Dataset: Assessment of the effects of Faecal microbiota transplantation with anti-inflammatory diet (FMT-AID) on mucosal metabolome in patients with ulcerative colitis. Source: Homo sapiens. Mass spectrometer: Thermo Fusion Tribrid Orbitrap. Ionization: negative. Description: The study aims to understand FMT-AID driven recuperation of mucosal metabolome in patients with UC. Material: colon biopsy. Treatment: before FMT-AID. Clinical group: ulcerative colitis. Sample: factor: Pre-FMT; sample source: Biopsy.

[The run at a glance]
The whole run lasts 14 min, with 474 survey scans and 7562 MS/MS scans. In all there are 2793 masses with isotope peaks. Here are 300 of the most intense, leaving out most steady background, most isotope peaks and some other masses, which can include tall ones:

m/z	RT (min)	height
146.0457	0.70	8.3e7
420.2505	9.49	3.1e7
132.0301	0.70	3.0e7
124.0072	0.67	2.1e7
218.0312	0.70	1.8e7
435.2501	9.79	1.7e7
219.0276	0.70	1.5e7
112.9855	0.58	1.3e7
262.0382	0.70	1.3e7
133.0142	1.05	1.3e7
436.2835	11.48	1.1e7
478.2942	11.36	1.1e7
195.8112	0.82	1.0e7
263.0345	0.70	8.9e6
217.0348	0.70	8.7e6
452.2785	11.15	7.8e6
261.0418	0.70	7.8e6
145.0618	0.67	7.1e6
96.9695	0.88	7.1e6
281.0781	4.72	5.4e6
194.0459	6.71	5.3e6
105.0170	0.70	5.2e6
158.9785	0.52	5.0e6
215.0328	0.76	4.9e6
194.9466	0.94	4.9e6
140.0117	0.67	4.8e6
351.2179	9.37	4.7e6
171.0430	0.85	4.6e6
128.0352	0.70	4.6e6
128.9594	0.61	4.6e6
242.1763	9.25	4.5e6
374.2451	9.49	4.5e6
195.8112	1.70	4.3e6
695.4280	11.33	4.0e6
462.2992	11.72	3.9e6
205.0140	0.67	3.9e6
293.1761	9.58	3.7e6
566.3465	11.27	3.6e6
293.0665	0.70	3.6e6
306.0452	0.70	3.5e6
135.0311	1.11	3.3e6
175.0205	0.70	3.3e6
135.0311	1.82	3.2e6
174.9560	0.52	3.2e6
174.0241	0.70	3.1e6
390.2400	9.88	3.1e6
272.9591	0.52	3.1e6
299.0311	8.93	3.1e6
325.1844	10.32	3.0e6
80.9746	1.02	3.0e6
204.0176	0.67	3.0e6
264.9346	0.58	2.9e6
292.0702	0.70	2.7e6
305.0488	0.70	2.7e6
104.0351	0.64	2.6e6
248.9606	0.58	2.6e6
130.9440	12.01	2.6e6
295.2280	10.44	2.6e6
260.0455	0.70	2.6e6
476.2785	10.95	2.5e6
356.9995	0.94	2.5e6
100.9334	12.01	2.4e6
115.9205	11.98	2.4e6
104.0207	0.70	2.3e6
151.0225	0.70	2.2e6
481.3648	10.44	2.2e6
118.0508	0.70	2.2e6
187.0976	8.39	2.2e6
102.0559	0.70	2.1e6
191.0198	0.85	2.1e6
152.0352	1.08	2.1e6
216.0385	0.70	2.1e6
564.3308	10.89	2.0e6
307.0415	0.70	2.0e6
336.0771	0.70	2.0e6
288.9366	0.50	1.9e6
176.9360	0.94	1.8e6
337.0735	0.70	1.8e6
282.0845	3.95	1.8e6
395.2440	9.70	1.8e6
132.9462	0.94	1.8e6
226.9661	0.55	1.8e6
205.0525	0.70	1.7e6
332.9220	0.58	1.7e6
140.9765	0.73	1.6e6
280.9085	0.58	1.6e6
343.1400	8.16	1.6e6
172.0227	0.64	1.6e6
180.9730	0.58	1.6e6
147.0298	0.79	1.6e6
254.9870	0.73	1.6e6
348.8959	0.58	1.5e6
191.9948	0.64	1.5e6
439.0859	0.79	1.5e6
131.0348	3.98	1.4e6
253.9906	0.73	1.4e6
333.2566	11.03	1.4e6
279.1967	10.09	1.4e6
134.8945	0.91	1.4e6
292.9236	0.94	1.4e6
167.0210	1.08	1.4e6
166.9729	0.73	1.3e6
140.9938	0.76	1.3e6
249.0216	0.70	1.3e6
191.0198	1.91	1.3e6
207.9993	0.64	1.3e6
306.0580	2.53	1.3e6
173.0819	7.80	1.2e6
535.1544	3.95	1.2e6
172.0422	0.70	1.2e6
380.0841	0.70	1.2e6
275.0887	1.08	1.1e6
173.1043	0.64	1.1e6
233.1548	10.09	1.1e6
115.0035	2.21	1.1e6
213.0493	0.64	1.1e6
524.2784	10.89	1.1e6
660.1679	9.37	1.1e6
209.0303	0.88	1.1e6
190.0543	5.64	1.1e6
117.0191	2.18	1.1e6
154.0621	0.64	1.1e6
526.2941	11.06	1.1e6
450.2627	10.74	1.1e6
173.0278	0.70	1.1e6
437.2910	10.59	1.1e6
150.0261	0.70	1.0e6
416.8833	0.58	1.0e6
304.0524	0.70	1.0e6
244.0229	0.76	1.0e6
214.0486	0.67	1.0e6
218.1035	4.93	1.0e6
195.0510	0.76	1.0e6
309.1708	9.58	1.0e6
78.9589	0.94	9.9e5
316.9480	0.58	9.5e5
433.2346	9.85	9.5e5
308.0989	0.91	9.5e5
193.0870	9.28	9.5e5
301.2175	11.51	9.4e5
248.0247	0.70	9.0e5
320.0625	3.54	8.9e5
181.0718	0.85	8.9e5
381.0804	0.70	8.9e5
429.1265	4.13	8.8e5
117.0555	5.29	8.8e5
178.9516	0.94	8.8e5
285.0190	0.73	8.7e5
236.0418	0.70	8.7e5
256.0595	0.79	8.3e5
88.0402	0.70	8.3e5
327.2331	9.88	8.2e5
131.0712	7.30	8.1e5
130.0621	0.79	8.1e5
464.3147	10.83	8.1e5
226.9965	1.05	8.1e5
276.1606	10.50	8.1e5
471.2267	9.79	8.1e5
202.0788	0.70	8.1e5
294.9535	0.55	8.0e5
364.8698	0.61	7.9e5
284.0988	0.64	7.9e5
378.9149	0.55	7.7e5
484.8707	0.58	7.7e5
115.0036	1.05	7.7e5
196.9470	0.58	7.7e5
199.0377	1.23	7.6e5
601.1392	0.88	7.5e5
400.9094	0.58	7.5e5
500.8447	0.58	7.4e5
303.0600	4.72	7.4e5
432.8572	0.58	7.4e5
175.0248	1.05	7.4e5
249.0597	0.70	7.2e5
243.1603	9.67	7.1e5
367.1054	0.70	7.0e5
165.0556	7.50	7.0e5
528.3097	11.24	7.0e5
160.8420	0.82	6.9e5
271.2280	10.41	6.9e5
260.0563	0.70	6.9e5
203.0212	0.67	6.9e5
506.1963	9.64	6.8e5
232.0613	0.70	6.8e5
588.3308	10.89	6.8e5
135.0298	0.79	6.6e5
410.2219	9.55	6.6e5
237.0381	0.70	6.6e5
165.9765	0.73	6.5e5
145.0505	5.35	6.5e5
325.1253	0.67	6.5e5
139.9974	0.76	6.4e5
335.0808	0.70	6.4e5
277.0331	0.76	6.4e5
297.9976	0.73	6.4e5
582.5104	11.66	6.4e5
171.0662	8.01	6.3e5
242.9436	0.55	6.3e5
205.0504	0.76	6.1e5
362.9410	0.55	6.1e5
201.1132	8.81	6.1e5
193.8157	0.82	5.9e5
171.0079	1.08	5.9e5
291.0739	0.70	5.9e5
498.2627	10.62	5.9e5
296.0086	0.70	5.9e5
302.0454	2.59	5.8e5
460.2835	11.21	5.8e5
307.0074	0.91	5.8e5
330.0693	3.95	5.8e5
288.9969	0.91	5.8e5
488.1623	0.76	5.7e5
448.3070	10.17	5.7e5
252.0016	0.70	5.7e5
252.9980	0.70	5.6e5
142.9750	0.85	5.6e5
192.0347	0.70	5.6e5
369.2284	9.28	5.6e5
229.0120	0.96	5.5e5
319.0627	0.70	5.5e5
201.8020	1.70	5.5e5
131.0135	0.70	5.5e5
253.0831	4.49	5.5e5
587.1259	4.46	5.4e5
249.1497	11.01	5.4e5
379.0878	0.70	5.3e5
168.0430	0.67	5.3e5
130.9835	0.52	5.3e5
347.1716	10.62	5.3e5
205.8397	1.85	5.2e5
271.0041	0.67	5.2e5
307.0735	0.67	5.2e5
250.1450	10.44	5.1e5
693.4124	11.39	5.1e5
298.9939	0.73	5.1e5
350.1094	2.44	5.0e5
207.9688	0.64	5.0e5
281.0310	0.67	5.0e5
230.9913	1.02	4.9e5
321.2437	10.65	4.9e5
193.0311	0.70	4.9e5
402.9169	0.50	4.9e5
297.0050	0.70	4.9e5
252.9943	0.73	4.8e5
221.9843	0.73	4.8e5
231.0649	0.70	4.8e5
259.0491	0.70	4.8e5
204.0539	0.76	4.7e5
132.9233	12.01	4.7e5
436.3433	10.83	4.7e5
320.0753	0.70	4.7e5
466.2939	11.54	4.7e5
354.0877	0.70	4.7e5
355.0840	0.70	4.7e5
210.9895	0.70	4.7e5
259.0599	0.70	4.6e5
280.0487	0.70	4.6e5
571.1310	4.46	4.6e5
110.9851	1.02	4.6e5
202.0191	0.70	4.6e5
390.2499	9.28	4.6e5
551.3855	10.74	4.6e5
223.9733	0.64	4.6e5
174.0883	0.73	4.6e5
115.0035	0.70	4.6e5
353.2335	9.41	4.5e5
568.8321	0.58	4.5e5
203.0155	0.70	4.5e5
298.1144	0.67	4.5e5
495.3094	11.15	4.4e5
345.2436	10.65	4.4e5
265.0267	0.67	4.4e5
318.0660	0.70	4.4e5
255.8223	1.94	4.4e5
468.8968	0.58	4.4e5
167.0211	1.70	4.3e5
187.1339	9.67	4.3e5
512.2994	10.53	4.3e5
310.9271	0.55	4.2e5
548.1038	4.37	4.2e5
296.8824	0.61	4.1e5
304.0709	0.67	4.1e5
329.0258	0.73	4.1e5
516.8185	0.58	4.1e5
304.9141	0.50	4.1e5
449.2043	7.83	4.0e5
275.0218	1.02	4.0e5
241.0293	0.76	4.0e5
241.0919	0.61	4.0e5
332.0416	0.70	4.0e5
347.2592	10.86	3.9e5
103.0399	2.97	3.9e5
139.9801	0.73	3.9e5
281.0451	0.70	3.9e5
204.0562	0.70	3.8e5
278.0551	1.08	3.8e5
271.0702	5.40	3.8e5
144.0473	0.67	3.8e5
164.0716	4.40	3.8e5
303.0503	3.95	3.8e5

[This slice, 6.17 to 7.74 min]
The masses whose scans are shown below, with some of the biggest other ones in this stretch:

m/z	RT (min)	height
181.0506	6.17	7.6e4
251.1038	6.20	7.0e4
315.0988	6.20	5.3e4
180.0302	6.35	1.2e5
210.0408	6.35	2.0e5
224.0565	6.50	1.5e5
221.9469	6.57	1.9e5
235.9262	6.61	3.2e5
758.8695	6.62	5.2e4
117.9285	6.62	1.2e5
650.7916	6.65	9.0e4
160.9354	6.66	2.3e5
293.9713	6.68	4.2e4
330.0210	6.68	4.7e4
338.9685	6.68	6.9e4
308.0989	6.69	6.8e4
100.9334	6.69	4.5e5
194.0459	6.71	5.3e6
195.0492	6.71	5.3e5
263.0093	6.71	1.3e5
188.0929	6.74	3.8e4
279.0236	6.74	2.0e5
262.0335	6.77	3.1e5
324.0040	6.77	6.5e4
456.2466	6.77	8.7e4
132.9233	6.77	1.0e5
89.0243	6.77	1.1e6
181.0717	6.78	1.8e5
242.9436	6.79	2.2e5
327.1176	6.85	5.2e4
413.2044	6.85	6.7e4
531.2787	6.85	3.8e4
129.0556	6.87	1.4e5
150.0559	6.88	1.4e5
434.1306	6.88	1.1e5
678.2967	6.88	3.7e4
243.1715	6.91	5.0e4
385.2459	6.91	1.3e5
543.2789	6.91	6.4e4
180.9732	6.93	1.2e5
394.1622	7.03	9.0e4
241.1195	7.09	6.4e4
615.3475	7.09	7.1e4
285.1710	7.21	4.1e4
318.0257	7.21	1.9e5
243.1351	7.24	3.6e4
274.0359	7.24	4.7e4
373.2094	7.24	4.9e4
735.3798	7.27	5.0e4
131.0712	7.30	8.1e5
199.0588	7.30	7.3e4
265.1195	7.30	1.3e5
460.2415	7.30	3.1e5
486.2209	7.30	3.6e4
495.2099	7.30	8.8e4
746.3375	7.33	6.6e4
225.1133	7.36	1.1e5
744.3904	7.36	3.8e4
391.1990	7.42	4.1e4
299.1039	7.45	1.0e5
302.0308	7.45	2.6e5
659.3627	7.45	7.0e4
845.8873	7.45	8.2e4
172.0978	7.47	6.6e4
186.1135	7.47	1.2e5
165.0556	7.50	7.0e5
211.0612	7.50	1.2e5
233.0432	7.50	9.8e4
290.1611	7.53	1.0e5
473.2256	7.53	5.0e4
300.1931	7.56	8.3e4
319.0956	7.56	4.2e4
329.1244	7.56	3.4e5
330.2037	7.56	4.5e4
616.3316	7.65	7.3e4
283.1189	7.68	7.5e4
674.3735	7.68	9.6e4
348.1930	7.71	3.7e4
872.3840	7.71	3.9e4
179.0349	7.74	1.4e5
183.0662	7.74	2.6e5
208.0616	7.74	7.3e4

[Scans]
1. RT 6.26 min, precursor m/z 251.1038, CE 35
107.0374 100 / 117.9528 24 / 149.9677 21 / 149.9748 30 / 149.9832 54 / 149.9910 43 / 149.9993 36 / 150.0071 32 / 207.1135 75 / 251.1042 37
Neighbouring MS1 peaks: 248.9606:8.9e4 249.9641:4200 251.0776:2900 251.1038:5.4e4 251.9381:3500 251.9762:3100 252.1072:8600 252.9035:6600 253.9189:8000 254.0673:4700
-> C12H15N2O4-; most likely C12H16N2O4 as [M-H]-. No structure assigned. (p = 0.70).
Peak assignments: 107.0374 = C6H5NO-•; 207.1135 = C11H15N2O2- loss of CO2; 251.1042 = C12H15N2O4- (precursor)
Structure candidates for C12H16N2O4 [M-H]-, most likely first: 5-(butylcarbamoylamino)-2-hydroxybenzoic acid, CCCCNC(=O)Nc1ccc(O)c(C(=O)O)c1: 0.11; none of these: 0.89

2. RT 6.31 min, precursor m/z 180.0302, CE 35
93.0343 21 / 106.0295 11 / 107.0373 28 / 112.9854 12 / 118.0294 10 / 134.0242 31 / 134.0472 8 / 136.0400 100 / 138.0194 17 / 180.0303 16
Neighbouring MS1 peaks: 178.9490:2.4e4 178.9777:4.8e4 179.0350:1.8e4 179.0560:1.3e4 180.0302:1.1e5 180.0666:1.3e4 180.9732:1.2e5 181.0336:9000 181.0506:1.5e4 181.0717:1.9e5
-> Ion formula C8H6NO4-; adduct and structure open. (p = 1.00).
Peak assignments: 93.0343 = C6H5O- loss of C2HNO3; 106.0295 = C6H4NO- loss of C2H2O3; 107.0373 = C6H5NO-•; 118.0294 = C7H4NO- loss of CH2O3; 134.0242 = C7H4NO2- loss of CH2O2; 136.0400 = C7H6NO2- loss of CO2; 138.0194 = C6H4NO3- loss of C2H2O; 180.0303 = C8H6NO4- (precursor)

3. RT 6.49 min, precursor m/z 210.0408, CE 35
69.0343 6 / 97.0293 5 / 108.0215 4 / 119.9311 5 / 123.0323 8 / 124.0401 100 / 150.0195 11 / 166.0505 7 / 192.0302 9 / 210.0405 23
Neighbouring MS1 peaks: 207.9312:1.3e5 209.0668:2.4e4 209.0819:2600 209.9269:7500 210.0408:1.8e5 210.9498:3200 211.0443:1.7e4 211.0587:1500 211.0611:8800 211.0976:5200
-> Ion formula C9H8NO5-; adduct and structure open. (p = 1.00). Likely class: Benzene and substituted derivatives.
Peak assignments: 69.0343 = C4H5O-; 97.0293 = C5H5O2-; 124.0401 = C6H6NO2- loss of C3H2O3; 150.0195 = C7H4NO3- loss of C2H4O2; 166.0505 = C8H8NO3- loss of CO2; 192.0302 = C9H6NO4- loss of H2O; 210.0405 = C9H8NO5- (precursor)

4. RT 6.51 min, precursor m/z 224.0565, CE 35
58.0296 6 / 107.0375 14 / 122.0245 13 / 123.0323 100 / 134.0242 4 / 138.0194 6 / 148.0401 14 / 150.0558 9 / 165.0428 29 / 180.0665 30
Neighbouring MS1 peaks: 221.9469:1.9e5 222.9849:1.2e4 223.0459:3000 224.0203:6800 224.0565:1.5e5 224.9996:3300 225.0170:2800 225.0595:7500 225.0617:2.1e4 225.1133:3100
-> C10H10NO5-; most likely C10H11NO5 as [M-H]-. No structure assigned. (p = 0.99). Likely class: Benzene and substituted derivatives.
Peak assignments: 58.0296 = C2H4NO-; 107.0375 = C6H5NO-•; 122.0245 = C6H4NO2-; 123.0323 = C6H5NO2-•; 134.0242 = C7H4NO2- loss of C3H6O3; 138.0194 = C6H4NO3- loss of C4H6O2; 148.0401 = C8H6NO2- loss of C2H4O3; 150.0558 = C8H8NO2- loss of C2H2O3; 165.0428 = C8H7NO3-•; 180.0665 = C9H10NO3- loss of CO2
Structure candidates for C10H11NO5 [M-H]-, most likely first: 3-acetamido-4-hydroxy-5-methoxybenzoic acid, COc1cc(C(=O)O)cc(NC(C)=O)c1O: 0.14; COc1c(O)cc(C(=O)O)cc1NC(C)=O (in silico): 0.07; COc1cc(O)c(C(=O)O)cc1NC(C)=O (in silico): 0.03; none of these: 0.76

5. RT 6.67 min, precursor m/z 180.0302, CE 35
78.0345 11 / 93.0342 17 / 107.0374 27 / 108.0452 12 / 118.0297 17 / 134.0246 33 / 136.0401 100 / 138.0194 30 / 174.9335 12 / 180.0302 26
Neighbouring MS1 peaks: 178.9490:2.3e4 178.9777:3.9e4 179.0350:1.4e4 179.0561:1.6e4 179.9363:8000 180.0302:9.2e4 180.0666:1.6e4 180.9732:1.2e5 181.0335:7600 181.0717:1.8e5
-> Ion formula C8H6NO4-; adduct and structure open. (p = 1.00).
Peak assignments: 78.0345 = C5H4N-; 93.0342 = C6H5O- loss of C2HNO3; 107.0374 = C6H5NO-•; 108.0452 = C6H6NO- loss of C2O3; 118.0297 = C7H4NO- loss of CH2O3; 134.0246 = C7H4NO2- loss of CH2O2; 136.0401 = C7H6NO2- loss of CO2; 138.0194 = C6H4NO3- loss of C2H2O; 180.0302 = C8H6NO4- (precursor)

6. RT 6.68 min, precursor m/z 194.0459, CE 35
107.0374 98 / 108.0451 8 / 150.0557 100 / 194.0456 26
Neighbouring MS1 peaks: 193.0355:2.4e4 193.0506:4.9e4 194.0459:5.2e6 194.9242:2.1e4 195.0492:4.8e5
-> Ion formula C9H8NO4-; adduct and structure open. (p = 1.00). Likely class: Benzene and substituted derivatives.
Peak assignments: 107.0374 = C6H5NO-•; 108.0451 = C6H6NO- loss of C3H2O3; 150.0557 = C8H8NO2- loss of CO2; 194.0456 = C9H8NO4- (precursor)

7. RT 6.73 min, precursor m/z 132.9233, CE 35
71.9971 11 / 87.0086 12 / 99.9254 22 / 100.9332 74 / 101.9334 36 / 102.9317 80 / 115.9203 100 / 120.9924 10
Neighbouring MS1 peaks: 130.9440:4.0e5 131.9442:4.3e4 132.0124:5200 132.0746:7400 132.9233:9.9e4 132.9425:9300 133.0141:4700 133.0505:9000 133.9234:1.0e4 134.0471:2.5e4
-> Likely inorganic or metal-containing ion. (p = 0.80)

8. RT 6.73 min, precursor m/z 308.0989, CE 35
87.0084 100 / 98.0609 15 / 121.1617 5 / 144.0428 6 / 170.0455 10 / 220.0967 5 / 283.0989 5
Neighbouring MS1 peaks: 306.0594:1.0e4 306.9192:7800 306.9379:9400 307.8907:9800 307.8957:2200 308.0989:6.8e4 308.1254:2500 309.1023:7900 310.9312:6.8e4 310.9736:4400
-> Tentatively N-acetylneuraminate, CC(=O)NC1C(O)CC(O)(C(=O)O)OC1C(O)C(O)CO (C11H19NO9, [M-H]-). (p = 0.52). Likely class: Organooxygen compounds.
Peak assignments: 87.0084 = C3H3O3-; 98.0609 = C5H8NO-; 170.0455 = C7H8NO4-
Structure candidates for C11H19NO9 [M-H]-, most likely first: N-acetylneuraminate, CC(=O)NC1C(O)CC(O)(C(=O)O)OC1C(O)C(O)CO: 0.52; Aceneuramic acid, CC(=O)NC(C(O)CC(=O)C(=O)O)C(O)C(O)C(O)CO: 0.08; none of these: 0.40

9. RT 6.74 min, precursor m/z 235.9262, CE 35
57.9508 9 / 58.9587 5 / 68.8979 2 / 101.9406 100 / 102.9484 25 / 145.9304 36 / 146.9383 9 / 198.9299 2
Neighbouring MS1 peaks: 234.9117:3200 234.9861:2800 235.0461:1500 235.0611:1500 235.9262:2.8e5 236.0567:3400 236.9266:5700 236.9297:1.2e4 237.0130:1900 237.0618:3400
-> Likely inorganic or metal-containing ion. (p = 0.80)

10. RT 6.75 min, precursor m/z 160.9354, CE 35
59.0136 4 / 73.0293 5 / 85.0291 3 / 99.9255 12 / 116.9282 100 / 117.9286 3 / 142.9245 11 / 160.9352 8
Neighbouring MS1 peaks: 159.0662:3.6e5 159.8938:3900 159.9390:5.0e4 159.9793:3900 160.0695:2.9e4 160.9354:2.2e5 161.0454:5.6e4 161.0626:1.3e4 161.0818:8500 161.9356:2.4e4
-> Likely inorganic or metal-containing ion. (p = 0.80)

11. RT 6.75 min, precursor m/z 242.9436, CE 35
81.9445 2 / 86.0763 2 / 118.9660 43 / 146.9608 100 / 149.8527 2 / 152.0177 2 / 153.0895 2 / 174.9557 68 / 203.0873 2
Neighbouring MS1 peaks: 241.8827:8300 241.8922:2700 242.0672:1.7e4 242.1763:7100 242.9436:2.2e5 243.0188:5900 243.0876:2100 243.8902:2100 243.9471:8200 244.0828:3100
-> Likely inorganic or metal-containing ion. A better scan would help confirm this. (p = 0.78)

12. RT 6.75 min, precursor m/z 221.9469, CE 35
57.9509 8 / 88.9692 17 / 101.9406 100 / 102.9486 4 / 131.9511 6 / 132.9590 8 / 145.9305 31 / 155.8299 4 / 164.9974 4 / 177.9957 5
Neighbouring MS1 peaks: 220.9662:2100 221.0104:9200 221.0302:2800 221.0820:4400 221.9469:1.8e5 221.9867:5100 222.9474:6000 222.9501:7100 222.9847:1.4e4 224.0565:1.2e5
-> Likely inorganic or metal-containing ion. (p = 0.80)

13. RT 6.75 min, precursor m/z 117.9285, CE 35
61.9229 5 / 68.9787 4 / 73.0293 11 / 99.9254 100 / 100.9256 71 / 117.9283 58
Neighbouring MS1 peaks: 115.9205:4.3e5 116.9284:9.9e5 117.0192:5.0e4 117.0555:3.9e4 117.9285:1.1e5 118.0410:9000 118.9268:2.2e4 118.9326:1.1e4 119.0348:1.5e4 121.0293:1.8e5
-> Likely inorganic or metal-containing ion. (p = 0.80)

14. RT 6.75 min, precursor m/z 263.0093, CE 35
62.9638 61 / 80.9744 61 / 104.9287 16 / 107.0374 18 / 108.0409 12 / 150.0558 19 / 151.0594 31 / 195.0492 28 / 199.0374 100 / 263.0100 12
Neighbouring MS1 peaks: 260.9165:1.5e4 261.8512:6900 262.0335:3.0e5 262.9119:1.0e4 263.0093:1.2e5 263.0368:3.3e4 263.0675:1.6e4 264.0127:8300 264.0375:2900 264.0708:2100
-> Likely inorganic or metal-containing ion. A better scan would help confirm this. (p = 0.78)

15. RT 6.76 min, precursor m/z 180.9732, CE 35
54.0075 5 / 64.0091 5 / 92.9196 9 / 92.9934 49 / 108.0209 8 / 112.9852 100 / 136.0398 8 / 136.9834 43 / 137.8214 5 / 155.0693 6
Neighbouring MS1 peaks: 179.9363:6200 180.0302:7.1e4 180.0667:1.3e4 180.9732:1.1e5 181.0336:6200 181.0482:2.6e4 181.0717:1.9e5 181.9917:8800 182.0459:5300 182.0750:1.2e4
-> Tentatively Trifluoroacetic acid, O=C(O)C(F)(F)F (C2HF3O2, [M-H+HCOONa]-). Another ion of the same compound would help confirm this. (p = 0.67) The spectrum may be mixed.
Peak assignments: 112.9852 = C2F3O2- loss of CHNaO2; 136.9834 = C2HF3NaO2- loss of CO2

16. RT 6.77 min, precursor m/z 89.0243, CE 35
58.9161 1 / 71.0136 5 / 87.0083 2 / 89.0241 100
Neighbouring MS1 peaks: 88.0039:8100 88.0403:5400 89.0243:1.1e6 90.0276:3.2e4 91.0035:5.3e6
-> C3H5O3-; most likely C3H6O3 as [M-H]-. No structure assigned. (p = 0.71).
Peak assignments: 71.0136 = C3H3O2- loss of H2O; 89.0241 = C3H5O3- (precursor)
Structure candidates for C3H6O3 [M-H]-, most likely first: Dihydroxyacetone, O=C(CO)CO: 0.36; 1,1-dihydroxypropan-2-one, CC(=O)C(O)O: 0.05; Lactic acid, CC(O)C(=O)O: 0.04; none of these: 0.55

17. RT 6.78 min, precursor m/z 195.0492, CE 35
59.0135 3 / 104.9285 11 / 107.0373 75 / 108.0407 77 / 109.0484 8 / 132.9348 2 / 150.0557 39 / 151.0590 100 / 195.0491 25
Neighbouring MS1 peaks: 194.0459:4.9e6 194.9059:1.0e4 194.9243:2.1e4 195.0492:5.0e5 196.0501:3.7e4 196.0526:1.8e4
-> Ion formula C9H8NO4-; adduct and structure open. What was isolated is the M+1 isotope of that ion.

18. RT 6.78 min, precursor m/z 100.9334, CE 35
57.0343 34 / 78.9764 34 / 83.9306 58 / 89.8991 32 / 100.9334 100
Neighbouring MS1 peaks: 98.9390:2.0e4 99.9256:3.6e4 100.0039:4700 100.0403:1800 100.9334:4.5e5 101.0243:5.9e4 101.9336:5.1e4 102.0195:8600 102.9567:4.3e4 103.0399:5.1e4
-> Likely inorganic or metal-containing ion. (p = 0.65)

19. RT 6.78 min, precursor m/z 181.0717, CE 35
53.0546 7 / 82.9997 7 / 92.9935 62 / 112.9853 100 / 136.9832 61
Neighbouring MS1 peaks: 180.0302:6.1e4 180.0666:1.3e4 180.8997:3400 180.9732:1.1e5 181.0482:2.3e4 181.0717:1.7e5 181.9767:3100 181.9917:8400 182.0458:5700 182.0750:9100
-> Best ion formula, uncertain: C6H13O6-. Some main peaks are unassigned, so the spectrum may be mixed.

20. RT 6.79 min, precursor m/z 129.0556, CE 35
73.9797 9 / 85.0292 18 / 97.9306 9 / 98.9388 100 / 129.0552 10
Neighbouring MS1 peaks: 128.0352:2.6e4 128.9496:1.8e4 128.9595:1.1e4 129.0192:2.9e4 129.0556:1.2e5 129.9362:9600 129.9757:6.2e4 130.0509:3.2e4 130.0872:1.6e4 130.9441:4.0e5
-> Best ion formula, uncertain: C6H9O3-. A better scan would help confirm this. Some main peaks are unassigned, so the spectrum may be mixed.

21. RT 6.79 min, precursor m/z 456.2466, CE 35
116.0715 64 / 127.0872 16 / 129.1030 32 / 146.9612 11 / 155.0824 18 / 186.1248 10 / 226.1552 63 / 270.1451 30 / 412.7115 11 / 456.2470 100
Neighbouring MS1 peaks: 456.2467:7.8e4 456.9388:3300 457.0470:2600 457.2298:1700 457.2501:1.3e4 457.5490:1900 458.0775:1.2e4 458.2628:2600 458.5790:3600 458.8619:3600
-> C20H34N5O7-; most likely C20H35N5O7 as [M-H]-. No structure assigned. (p = 0.94).
Peak assignments: 116.0715 = C5H10NO2-; 127.0872 = C6H11N2O-; 129.1030 = C6H13N2O-; 155.0824 = C7H11N2O2-; 186.1248 = C8H16N3O2-; 226.1552 = C11H20N3O2-; 270.1451 = C12H20N3O4-; 456.2470 = C20H34N5O7- (precursor)

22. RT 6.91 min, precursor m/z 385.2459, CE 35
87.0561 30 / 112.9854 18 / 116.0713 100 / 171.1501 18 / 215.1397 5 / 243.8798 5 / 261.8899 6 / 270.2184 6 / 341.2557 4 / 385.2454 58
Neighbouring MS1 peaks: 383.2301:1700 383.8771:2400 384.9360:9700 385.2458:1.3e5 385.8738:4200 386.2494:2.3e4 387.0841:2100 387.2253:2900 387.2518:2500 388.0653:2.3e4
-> C18H33N4O5-; most likely C18H34N4O5 as [M-H]-. No structure assigned. (p = 0.99). Likely class: Polypeptides.
Peak assignments: 87.0561 = C3H7N2O-; 116.0713 = C5H10NO2-; 171.1501 = C9H19N2O-; 215.1397 = C10H19N2O3-; 270.2184 = C14H28N3O2-; 341.2557 = C17H33N4O3- loss of CO2; 385.2454 = C18H33N4O5- (precursor)
Structure candidates for C18H34N4O5 [M-H]-, most likely first: CC(N)C(=O)NC(C(=O)NC(C(=O)NC(C(=O)O)C(C)C)C(C)C)C(C)C (in silico): 0.22; none of these: 0.78

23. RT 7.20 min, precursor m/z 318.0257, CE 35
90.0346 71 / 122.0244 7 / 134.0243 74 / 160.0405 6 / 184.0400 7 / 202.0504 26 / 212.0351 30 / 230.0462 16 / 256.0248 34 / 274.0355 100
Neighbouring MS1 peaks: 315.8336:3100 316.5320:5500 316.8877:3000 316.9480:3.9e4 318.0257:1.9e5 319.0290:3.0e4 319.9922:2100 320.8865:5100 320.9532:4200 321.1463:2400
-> C14H8NO8-; most likely C14H9NO8 as [M-H]-. No structure assigned. (p = 0.98).
Peak assignments: 90.0346 = C6H4N-; 122.0244 = C6H4NO2-; 134.0243 = C7H4NO2-; 184.0400 = C11H6NO2-; 202.0504 = C11H8NO3-; 230.0462 = C12H8NO4- loss of C2O4; 274.0355 = C13H8NO6- loss of CO2

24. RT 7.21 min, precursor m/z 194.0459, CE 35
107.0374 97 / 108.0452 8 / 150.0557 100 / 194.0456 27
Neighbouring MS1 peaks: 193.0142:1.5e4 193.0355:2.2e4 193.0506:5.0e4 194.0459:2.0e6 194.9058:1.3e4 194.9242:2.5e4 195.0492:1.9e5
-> Ion formula C9H8NO4-; adduct and structure open. (p = 1.00). Likely class: Benzene and substituted derivatives.
Peak assignments: 107.0374 = C6H5NO-•; 108.0452 = C6H6NO- loss of C3H2O3; 150.0557 = C8H8NO2- loss of CO2; 194.0456 = C9H8NO4- (precursor)

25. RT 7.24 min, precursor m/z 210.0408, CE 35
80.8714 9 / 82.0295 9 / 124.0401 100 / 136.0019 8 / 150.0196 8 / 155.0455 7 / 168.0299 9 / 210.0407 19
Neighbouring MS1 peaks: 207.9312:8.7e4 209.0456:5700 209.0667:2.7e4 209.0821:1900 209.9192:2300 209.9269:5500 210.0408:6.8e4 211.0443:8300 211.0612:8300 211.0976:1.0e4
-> Ion formula C9H8NO5-; adduct and structure open. (p = 1.00).
Peak assignments: 82.0295 = C4H4NO-; 124.0401 = C6H6NO2- loss of C3H2O3; 150.0196 = C7H4NO3- loss of C2H4O2; 168.0299 = C7H6NO4- loss of C2H2O; 210.0407 = C9H8NO5- (precursor)

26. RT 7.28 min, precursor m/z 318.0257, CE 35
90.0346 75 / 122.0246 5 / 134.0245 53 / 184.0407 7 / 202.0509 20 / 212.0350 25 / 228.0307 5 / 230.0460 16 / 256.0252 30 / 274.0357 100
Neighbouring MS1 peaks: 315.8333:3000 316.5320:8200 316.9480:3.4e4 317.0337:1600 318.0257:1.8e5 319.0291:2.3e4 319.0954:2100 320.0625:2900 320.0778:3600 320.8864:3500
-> C14H8NO8-; most likely C14H9NO8 as [M-H]-. No structure assigned. (p = 0.98).
Peak assignments: 90.0346 = C6H4N-; 122.0246 = C6H4NO2-; 134.0245 = C7H4NO2-; 184.0407 = C11H6NO2-; 202.0509 = C11H8NO3-; 230.0460 = C12H8NO4- loss of C2O4; 274.0357 = C13H8NO6- loss of CO2

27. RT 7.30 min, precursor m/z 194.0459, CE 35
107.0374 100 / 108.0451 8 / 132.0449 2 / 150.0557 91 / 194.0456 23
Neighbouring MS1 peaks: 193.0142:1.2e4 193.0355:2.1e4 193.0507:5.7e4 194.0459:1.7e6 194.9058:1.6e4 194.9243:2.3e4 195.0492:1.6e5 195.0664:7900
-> Ion formula C9H8NO4-; adduct and structure open. (p = 1.00). Likely class: Benzene and substituted derivatives.
Peak assignments: 107.0374 = C6H5NO-•; 108.0451 = C6H6NO- loss of C3H2O3; 150.0557 = C8H8NO2- loss of CO2; 194.0456 = C9H8NO4- (precursor)

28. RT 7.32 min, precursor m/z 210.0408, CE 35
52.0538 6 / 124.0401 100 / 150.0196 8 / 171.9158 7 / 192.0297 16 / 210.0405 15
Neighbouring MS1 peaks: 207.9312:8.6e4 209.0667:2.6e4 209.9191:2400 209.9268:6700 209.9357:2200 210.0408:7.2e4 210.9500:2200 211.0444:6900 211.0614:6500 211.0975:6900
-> Ion formula C9H8NO5-; adduct and structure open. (p = 1.00). Likely class: Benzene and substituted derivatives.
Peak assignments: 124.0401 = C6H6NO2- loss of C3H2O3; 150.0196 = C7H4NO3- loss of C2H4O2; 192.0297 = C9H6NO4- loss of H2O; 210.0405 = C9H8NO5- (precursor)

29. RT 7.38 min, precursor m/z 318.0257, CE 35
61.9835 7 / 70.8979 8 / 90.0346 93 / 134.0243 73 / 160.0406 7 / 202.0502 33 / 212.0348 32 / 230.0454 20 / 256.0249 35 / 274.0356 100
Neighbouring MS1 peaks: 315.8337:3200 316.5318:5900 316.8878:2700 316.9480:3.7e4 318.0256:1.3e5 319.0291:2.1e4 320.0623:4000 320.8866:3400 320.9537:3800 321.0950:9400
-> C14H8NO8-; most likely C14H9NO8 as [M-H]-. No structure assigned. (p = 0.98).
Peak assignments: 90.0346 = C6H4N-; 134.0243 = C7H4NO2-; 202.0502 = C11H8NO3-; 230.0454 = C12H8NO4- loss of C2O4; 274.0356 = C13H8NO6- loss of CO2

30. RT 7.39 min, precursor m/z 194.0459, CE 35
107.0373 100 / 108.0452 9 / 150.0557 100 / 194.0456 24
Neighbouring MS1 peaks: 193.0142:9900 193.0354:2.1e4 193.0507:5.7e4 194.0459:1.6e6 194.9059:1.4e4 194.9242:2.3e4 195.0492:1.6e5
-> Ion formula C9H8NO4-; adduct and structure open. (p = 1.00). Likely class: Benzene and substituted derivatives.
Peak assignments: 107.0373 = C6H5NO-•; 108.0452 = C6H6NO- loss of C3H2O3; 150.0557 = C8H8NO2- loss of CO2; 194.0456 = C9H8NO4- (precursor)

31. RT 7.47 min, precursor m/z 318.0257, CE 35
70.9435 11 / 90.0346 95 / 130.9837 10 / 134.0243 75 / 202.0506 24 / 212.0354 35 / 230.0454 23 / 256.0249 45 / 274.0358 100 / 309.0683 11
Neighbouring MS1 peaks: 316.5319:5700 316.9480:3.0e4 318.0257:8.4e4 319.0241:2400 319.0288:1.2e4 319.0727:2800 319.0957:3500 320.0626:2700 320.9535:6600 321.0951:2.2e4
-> C14H8NO8-; most likely C14H9NO8 as [M-H]-. No structure assigned. (p = 0.98).
Peak assignments: 90.0346 = C6H4N-; 134.0243 = C7H4NO2-; 202.0506 = C11H8NO3-; 230.0454 = C12H8NO4- loss of C2O4; 274.0358 = C13H8NO6- loss of CO2

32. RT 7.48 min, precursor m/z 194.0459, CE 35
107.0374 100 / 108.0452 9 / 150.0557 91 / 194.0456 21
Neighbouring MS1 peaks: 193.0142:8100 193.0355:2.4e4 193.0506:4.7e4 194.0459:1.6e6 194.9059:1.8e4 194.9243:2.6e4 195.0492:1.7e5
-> Ion formula C9H8NO4-; adduct and structure open. (p = 1.00). Likely class: Benzene and substituted derivatives.
Peak assignments: 107.0374 = C6H5NO-•; 108.0452 = C6H6NO- loss of C3H2O3; 150.0557 = C8H8NO2- loss of CO2; 194.0456 = C9H8NO4- (precursor)

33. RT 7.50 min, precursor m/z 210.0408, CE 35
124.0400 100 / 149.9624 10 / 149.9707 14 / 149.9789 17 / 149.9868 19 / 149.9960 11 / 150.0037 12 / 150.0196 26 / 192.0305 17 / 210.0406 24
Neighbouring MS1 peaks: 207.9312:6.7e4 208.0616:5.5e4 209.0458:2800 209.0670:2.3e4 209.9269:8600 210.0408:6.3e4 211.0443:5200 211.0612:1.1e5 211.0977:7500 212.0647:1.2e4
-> Ion formula C9H8NO5-; adduct and structure open. (p = 1.00). Likely class: Benzene and substituted derivatives.
Peak assignments: 124.0400 = C6H6NO2- loss of C3H2O3; 150.0196 = C7H4NO3- loss of C2H4O2; 192.0305 = C9H6NO4- loss of H2O; 210.0406 = C9H8NO5- (precursor)

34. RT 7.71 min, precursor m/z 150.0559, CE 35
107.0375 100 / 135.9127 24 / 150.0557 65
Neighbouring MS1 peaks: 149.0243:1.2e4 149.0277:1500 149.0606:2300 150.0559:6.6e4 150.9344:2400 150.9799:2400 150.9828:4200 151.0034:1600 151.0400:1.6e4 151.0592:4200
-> C8H8NO2-; most likely C8H9NO2 as [M-H]-. No structure assigned. A better scan would help confirm this. (p = 0.92).
Peak assignments: 107.0375 = C6H5NO-•; 150.0557 = C8H8NO2- (precursor)
Structure candidates for C8H9NO2 [M-H]-, most likely first: Acetaminophen, CC(=O)Nc1ccc(O)cc1: 0.44; 2-Acetamidophenol, CC(=O)Nc1ccccc1O: 0.17; none of these: 0.39

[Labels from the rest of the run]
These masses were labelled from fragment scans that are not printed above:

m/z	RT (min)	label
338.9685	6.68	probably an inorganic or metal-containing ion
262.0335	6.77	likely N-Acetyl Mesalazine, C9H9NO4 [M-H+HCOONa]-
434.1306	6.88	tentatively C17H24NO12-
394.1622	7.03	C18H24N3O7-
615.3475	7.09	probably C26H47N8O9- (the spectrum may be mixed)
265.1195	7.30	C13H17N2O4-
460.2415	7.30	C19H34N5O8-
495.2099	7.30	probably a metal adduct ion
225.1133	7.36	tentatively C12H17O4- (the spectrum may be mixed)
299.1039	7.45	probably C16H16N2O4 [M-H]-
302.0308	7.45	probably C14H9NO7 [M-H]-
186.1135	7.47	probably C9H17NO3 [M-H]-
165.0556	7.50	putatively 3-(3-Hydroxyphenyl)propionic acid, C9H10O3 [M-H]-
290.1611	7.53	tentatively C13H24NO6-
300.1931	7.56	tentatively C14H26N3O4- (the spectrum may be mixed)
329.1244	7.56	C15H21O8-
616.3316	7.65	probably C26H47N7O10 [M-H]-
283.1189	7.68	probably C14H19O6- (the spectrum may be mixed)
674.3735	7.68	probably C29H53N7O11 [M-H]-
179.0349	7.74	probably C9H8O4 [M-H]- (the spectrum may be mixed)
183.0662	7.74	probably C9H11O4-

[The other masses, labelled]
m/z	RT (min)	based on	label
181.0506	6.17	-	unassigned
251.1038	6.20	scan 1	probably C12H16N2O4 [M-H]-
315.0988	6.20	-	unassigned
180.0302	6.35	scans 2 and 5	C8H6NO4-
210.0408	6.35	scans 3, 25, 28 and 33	C9H8NO5-
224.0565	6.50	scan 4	probably C10H11NO5 [M-H]-
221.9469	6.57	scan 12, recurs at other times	probably an inorganic or metal-containing ion (perhaps background, or a peak's tail)
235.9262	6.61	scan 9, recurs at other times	probably an inorganic or metal-containing ion (perhaps background, or a peak's tail)
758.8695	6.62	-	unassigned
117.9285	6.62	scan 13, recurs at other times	probably an inorganic or metal-containing ion (perhaps background, or a peak's tail)
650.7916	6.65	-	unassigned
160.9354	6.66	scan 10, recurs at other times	probably an inorganic or metal-containing ion (perhaps background, or a peak's tail)
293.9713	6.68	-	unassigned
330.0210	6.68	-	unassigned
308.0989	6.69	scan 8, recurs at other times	tentatively N-acetylneuraminate, C11H19NO9 [M-H]- (perhaps background, or a peak's tail)
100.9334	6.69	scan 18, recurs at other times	probably an inorganic or metal-containing ion (perhaps background, or a peak's tail)
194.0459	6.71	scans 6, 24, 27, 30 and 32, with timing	probably [M-H]- of the molecule that gives 262.0335 (likely N-Acetyl Mesalazine)
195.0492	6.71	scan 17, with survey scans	probably an isotope peak of 194.0459
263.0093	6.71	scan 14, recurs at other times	probably an inorganic or metal-containing ion (perhaps background, or a peak's tail)
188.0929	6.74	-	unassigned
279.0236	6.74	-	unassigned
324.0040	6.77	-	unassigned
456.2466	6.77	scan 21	probably C20H35N5O7 [M-H]-
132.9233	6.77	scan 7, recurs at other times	probably an inorganic or metal-containing ion (perhaps background, or a peak's tail)
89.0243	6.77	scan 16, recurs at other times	probably C3H6O3 [M-H]- (perhaps background, or a peak's tail)
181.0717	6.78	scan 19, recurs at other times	tentatively C6H13O6- (the spectrum may be mixed) (perhaps background, or a peak's tail)
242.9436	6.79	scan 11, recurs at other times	probably an inorganic or metal-containing ion (perhaps background, or a peak's tail)
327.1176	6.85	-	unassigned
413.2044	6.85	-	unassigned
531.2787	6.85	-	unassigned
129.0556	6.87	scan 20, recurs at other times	tentatively C6H9O3- (the spectrum may be mixed) (perhaps background, or a peak's tail)
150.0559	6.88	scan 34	probably C8H9NO2 [M-H]-
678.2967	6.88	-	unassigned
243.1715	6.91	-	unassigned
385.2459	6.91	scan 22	probably C18H34N4O5 [M-H]-
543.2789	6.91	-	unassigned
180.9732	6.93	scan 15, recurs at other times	tentatively Trifluoroacetic acid, C2HF3O2 [M-H+HCOONa]- (the spectrum may be mixed), usually a lab contaminant (perhaps background, or a peak's tail)
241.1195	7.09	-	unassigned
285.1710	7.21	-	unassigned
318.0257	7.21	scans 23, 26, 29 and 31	probably C14H9NO8 [M-H]-
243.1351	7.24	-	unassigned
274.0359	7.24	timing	probably an in-source fragment of the molecule that gives 318.0257 (C14H9NO8)
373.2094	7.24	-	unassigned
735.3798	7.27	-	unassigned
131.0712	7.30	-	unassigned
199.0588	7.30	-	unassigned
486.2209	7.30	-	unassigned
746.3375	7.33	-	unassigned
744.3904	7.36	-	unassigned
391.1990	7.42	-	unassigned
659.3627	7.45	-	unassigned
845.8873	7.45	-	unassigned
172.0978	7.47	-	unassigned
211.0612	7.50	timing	probably [M+HCOO]- of the molecule that gives 165.0556 (putatively 3-(3-Hydroxyphenyl)propionic acid)
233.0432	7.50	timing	probably [M-H+HCOONa]- of the molecule that gives 165.0556 (putatively 3-(3-Hydroxyphenyl)propionic acid)
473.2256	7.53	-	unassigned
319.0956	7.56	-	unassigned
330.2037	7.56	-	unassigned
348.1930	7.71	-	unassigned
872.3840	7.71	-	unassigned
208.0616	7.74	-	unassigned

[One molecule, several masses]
- At 6.77 min, 2 masses probably come from one molecule, likely N-Acetyl Mesalazine (C9H9NO4): 262.0335 [M-H+HCOONa]- and 194.0459 [M-H]-.
- At 7.21 min, 2 masses probably come from one molecule, C14H9NO8: 318.0257 [M-H]- and 274.0359 fragment.
- At 7.50 min, 3 masses probably come from one molecule, putatively 3-(3-Hydroxyphenyl)propionic acid (C9H10O3): 165.0556 [M-H]-, 211.0612 [M+HCOO]- and 233.0432 [M-H+HCOONa]-.